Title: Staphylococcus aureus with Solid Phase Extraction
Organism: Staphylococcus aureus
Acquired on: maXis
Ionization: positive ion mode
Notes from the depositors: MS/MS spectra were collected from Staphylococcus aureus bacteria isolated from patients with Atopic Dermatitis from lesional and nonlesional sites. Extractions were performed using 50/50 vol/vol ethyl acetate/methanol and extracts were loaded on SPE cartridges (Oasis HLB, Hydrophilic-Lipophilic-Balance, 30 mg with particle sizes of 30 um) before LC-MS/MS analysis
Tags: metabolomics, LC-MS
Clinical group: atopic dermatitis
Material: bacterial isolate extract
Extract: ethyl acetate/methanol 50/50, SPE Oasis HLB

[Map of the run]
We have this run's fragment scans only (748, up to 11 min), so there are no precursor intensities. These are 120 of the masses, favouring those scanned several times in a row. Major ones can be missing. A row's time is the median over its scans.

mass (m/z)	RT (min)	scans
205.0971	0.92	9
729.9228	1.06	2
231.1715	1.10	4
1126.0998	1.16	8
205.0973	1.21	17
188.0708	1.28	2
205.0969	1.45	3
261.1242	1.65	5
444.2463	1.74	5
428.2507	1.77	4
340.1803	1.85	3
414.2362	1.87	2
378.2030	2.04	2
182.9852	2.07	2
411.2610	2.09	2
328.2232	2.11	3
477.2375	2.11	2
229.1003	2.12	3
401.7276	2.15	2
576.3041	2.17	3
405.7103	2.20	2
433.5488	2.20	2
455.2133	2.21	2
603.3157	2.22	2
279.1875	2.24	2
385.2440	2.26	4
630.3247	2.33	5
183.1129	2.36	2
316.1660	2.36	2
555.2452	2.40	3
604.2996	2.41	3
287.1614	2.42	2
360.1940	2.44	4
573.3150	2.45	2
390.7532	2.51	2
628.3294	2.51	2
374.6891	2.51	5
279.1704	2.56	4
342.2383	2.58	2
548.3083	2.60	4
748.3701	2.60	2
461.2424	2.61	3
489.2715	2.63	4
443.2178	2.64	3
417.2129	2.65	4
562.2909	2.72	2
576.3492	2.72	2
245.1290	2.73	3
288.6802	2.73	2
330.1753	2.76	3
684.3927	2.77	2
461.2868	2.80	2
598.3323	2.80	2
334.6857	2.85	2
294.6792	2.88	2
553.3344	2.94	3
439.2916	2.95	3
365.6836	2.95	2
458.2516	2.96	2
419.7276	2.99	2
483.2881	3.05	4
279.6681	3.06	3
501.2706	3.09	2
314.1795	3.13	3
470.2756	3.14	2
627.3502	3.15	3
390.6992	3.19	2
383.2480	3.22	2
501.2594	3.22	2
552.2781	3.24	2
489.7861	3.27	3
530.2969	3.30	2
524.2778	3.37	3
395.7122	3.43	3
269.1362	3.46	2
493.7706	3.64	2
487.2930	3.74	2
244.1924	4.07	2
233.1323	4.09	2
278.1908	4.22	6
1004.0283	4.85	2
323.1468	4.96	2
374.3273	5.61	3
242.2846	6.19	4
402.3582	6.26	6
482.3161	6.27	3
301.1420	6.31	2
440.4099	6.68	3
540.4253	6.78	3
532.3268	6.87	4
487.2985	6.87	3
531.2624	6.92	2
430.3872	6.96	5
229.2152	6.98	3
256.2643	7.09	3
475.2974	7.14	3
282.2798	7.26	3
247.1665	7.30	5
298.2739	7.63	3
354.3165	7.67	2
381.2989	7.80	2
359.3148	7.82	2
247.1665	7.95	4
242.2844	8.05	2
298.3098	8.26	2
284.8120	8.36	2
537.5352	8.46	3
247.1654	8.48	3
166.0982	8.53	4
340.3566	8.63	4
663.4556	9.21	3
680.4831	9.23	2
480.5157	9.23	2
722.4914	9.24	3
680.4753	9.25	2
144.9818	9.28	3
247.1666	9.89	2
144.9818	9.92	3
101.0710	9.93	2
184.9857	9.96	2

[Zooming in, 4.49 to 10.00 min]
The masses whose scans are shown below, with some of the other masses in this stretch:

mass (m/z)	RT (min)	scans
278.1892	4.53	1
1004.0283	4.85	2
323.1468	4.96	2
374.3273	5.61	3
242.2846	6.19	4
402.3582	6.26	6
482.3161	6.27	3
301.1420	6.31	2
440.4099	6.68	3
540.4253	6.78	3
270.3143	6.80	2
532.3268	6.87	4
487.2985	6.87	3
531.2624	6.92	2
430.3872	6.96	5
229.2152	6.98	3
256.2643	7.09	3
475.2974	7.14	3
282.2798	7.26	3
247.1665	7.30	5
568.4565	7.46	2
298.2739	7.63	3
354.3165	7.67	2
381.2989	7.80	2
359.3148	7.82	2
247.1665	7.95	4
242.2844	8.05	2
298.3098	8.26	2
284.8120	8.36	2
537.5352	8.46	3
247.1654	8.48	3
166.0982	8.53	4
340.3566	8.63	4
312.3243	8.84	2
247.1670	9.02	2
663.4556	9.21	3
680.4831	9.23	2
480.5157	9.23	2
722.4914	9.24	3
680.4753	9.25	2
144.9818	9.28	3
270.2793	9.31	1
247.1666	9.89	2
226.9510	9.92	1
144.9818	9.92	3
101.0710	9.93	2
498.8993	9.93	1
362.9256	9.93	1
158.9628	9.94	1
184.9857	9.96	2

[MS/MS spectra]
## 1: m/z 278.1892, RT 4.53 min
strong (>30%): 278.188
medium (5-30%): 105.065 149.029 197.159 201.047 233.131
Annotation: Best ion formula, uncertain: C20H24N+.

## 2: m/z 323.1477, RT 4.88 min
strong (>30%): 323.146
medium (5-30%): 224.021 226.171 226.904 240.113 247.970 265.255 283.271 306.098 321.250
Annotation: Best ion formula, uncertain: C15H24NaO6+. This scan alone may not settle the call. Much of the strong signal is not assigned to this ion.

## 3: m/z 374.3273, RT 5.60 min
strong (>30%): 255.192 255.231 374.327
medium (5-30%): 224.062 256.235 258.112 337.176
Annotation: [M]+ of C21H44NO4; a weak lead is bis(2-hydroxyethyl)-methyl-(2-tetradecanoyloxyethyl)azanium, CCCCCCCCCCCCCC(=O)OCC[N+](C)(CCO)CCO or something close to it. This scan alone may not settle the call.
Peaks:
m/z 374.327 precursor
m/z 255.231 C16H31O2+

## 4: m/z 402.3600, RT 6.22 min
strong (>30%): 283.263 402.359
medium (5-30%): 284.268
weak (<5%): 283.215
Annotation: [M]+ of C23H48NO4; a weak lead is 2-hexadecanoyloxyethyl-bis(2-hydroxyethyl)-methylazanium, CCCCCCCCCCCCCCCC(=O)OCC[N+](C)(CCO)CCO or something close to it. This scan alone may not settle the call.
Peaks:
m/z 402.359 precursor
m/z 283.263 C18H35O2+

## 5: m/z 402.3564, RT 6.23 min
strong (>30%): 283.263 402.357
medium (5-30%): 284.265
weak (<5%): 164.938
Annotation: Best ion formula, uncertain: C23H48NO4+. This scan alone may not settle the call.
Peaks:
m/z 402.357 precursor
m/z 283.263 C18H35O2+

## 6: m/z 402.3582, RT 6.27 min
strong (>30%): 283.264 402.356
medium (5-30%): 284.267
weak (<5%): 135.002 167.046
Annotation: [M]+ of C23H48NO4; a weak lead is 2-hexadecanoyloxyethyl-bis(2-hydroxyethyl)-methylazanium, CCCCCCCCCCCCCCCC(=O)OCC[N+](C)(CCO)CCO or something close to it. This scan alone may not settle the call.
Peaks:
m/z 402.356 precursor
m/z 283.264 C18H35O2+

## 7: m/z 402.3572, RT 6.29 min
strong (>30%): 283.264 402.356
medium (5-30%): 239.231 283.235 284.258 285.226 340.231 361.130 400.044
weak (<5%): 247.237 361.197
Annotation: [M]+ of C23H48NO4; a weak lead is 2-hexadecanoyloxyethyl-bis(2-hydroxyethyl)-methylazanium, CCCCCCCCCCCCCCCC(=O)OCC[N+](C)(CCO)CCO or something close to it. This scan alone may not settle the call.
Peaks:
m/z 402.356 precursor
m/z 284.258 C17H34NO2+
m/z 283.264 C18H35O2+

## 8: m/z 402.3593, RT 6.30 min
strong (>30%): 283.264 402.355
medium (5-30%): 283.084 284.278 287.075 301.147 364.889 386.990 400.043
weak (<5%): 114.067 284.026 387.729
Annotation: [M]+ of C23H48NO4; a weak lead is 2-hexadecanoyloxyethyl-bis(2-hydroxyethyl)-methylazanium, CCCCCCCCCCCCCCCC(=O)OCC[N+](C)(CCO)CCO or something close to it. This scan alone may not settle the call.
Peaks:
m/z 402.355 precursor
m/z 283.264 C18H35O2+

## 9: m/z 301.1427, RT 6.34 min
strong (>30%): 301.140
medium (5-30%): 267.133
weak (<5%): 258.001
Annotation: Best ion formula, uncertain: C16H22NaO4+. This scan alone may not settle the call.

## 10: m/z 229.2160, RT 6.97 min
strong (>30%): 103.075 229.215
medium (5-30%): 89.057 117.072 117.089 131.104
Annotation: C14H29O2+; most likely C14H28O2 as [M+H]+. No structure assigned. Likely class: Fatty Acyls.
Peaks:
m/z 229.215 precursor
m/z 117.089 C6H13O2+
m/z 103.075 C5H11O2+
Structure candidates for C14H28O2 [M+H]+, most likely first:
0.49 Ethyl dodecanoate, CCCCCCCCCCCC(=O)OCC
0.07 Methyl tridecanoate, CCCCCCCCCCCCC(=O)OC
0.44 not listed

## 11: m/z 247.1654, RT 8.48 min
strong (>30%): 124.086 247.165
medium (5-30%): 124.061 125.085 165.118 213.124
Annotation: Ion formula C12H19N6+; adduct and structure open.
Peaks:
m/z 247.165 precursor
m/z 124.086 C6H10N3+

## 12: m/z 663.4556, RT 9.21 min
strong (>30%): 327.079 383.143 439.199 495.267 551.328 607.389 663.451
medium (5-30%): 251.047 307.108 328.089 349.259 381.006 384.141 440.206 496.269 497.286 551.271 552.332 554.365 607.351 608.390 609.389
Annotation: C42H63O4P, [M+H]+: Tris(2,4-di-tert-butylphenyl)phosphate or an isomer (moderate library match). CC(C)(C)c1ccc(OP(=O)(Oc2ccc(C(C)(C)C)cc2C(C)(C)C)Oc2ccc(C(C)(C)C)cc2C(C)(C)C)c(C(C)(C)C)c1.
Peaks:
m/z 663.451 precursor
m/z 607.389 C38H56O4P+ (C4H8 lost)
m/z 551.328 C34H48O4P+
m/z 495.267 C30H40O4P+
m/z 383.143 C22H24O4P+

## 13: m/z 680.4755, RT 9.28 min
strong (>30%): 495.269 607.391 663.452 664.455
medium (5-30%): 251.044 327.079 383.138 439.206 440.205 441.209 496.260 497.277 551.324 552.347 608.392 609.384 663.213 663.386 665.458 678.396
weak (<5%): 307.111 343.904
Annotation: [M+NH4]+ of C42H63O4P, probably Tris(2,4-di-tert-butylphenyl)phosphate, CC(C)(C)c1ccc(OP(=O)(Oc2ccc(C(C)(C)C)cc2C(C)(C)C)Oc2ccc(C(C)(C)C)cc2C(C)(C)C)c(C(C)(C)C)c1.
Peaks:
m/z 663.452 C42H64O4P+ (NH3 lost)
m/z 607.391 C38H56O4P+ (C4H11N lost)
m/z 551.324 C34H48O4P+
m/z 497.277 C30H42O4P+
m/z 496.260 C29H39NO4P+
m/z 495.269 C30H40O4P+
m/z 439.206 C26H32O4P+
m/z 383.138 C22H24O4P+
m/z 251.044 C12H12O4P+
Structure candidates for C42H63O4P [M+NH4]+, most likely first:
0.72 Tris(2,4-di-tert-butylphenyl)phosphate, CC(C)(C)c1ccc(OP(=O)(Oc2ccc(C(C)(C)C)cc2C(C)(C)C)Oc2ccc(C(C)(C)C)cc2C(C)(C)C)c(C(C)(C)C)c1
0.28 not listed

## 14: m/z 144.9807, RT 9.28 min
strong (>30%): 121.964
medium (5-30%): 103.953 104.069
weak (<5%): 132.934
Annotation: Likely iron adduct ion: FeC3H7NO2+. This scan alone may not settle the call.

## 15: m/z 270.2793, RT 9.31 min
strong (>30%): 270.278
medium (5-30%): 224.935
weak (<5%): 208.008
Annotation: Best ion formula, uncertain: C17H36NO+. This scan alone may not settle the call.

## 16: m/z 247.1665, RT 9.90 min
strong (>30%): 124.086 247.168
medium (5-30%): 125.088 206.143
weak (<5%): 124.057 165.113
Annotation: Best ion formula, uncertain: C12H19N6+.
Peaks:
m/z 247.168 precursor
m/z 165.113 C8H13N4+ (C4H6N2 lost)
m/z 124.086 C6H10N3+

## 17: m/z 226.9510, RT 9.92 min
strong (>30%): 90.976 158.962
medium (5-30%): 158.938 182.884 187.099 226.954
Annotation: Reads as salt cluster ion. This scan alone may not settle the call.

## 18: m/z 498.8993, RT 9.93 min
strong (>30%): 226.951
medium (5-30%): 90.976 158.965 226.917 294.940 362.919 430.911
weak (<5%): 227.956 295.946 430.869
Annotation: Reads as salt cluster ion.

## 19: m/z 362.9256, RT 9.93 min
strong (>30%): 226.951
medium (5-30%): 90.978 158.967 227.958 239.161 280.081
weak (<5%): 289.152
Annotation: Reads as salt cluster ion.

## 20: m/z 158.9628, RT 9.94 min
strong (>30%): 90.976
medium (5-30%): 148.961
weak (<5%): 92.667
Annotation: Reads as salt cluster ion. This scan alone may not settle the call.

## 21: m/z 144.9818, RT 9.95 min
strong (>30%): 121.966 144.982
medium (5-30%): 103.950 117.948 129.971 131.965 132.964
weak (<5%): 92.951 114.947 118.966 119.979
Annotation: Best ion formula, uncertain: C5H2N2NaS+. This scan alone may not settle the call. Much of the strong signal is not assigned to this ion.

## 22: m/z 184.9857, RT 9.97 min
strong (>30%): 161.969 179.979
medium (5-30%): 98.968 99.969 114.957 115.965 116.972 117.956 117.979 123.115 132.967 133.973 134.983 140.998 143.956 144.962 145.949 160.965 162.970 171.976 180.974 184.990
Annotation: Reads as inorganic or metal-containing ion. This scan alone may not settle the call.

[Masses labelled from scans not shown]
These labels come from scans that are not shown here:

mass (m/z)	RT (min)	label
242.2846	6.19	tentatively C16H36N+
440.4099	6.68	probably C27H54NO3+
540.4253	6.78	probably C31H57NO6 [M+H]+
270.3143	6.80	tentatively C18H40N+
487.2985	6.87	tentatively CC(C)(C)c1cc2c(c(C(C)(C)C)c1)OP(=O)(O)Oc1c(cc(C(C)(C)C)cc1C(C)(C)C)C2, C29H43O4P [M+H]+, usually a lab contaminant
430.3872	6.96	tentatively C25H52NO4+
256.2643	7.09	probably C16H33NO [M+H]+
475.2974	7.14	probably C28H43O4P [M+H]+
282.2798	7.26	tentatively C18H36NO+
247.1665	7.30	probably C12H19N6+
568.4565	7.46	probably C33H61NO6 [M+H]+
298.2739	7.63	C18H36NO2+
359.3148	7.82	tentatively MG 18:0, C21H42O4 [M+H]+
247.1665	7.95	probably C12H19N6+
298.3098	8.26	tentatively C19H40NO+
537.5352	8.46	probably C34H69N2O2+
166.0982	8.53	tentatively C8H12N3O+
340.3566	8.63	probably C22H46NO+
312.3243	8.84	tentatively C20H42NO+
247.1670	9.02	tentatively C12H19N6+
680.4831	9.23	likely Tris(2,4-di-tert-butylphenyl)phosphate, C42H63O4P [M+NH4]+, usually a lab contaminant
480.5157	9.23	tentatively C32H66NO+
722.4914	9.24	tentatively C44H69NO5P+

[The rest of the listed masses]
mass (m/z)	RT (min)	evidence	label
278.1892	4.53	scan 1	tentatively C20H24N+
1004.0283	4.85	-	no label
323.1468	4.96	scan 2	tentatively C15H24NaO6+ (the spectrum may be mixed)
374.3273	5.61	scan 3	tentatively bis(2-hydroxyethyl)-methyl-(2-tetradecanoyloxyethyl)azanium or an isomer, C21H44NO4 [M]+, usually a lab contaminant
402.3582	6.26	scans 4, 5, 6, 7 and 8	tentatively 2-hexadecanoyloxyethyl-bis(2-hydroxyethyl)-methylazanium or an isomer, C23H48NO4 [M]+, usually a lab contaminant
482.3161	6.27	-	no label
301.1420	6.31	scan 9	tentatively C16H22NaO4+
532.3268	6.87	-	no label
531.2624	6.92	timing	probably [M+2Na-H]+ of the molecule that gives 487.2985 (C29H43O4P), usually a lab contaminant
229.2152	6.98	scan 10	probably C14H28O2 [M+H]+
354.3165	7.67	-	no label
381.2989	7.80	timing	probably [M+Na]+ of the molecule that gives 359.3148 (tentatively MG 18:0)
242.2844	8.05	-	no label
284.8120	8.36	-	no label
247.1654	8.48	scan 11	C12H19N6+
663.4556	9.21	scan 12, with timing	probably [M+H]+ of the molecule that gives 680.4831 (likely Tris(2,4-di-tert-butylphenyl)phosphate), usually a lab contaminant
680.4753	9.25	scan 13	likely Tris(2,4-di-tert-butylphenyl)phosphate, C42H63O4P [M+NH4]+, usually a lab contaminant
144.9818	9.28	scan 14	probably an iron adduct ion
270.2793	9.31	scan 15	tentatively C17H36NO+
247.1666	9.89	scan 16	tentatively C12H19N6+
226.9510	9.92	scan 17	probably a salt cluster ion
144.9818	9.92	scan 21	tentatively C5H2N2NaS+ (the spectrum may be mixed)
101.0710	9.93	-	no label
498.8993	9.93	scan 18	probably a salt cluster ion
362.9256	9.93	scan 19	probably a salt cluster ion
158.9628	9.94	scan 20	probably a salt cluster ion
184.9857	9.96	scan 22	probably an inorganic or metal-containing ion

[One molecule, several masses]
- At 6.87 min, 2 masses probably come from one molecule, tentatively CC(C)(C)c1cc2c(c(C(C)(C)C)c1)OP(=O)(O)Oc1c(cc(C(C)(C)C)cc1C(C)(C)C)C2 (C29H43O4P), usually a lab contaminant: 487.2985 [M+H]+ and 531.2624 [M+2Na-H]+.
- At 7.82 min, 2 masses probably come from one molecule, tentatively MG 18:0 (C21H42O4): 359.3148 [M+H]+ and 381.2989 [M+Na]+.
- At 9.23 min, 2 masses probably come from one molecule, likely Tris(2,4-di-tert-butylphenyl)phosphate (C42H63O4P), usually a lab contaminant: 680.4831 [M+NH4]+ and 663.4556 [M+H]+.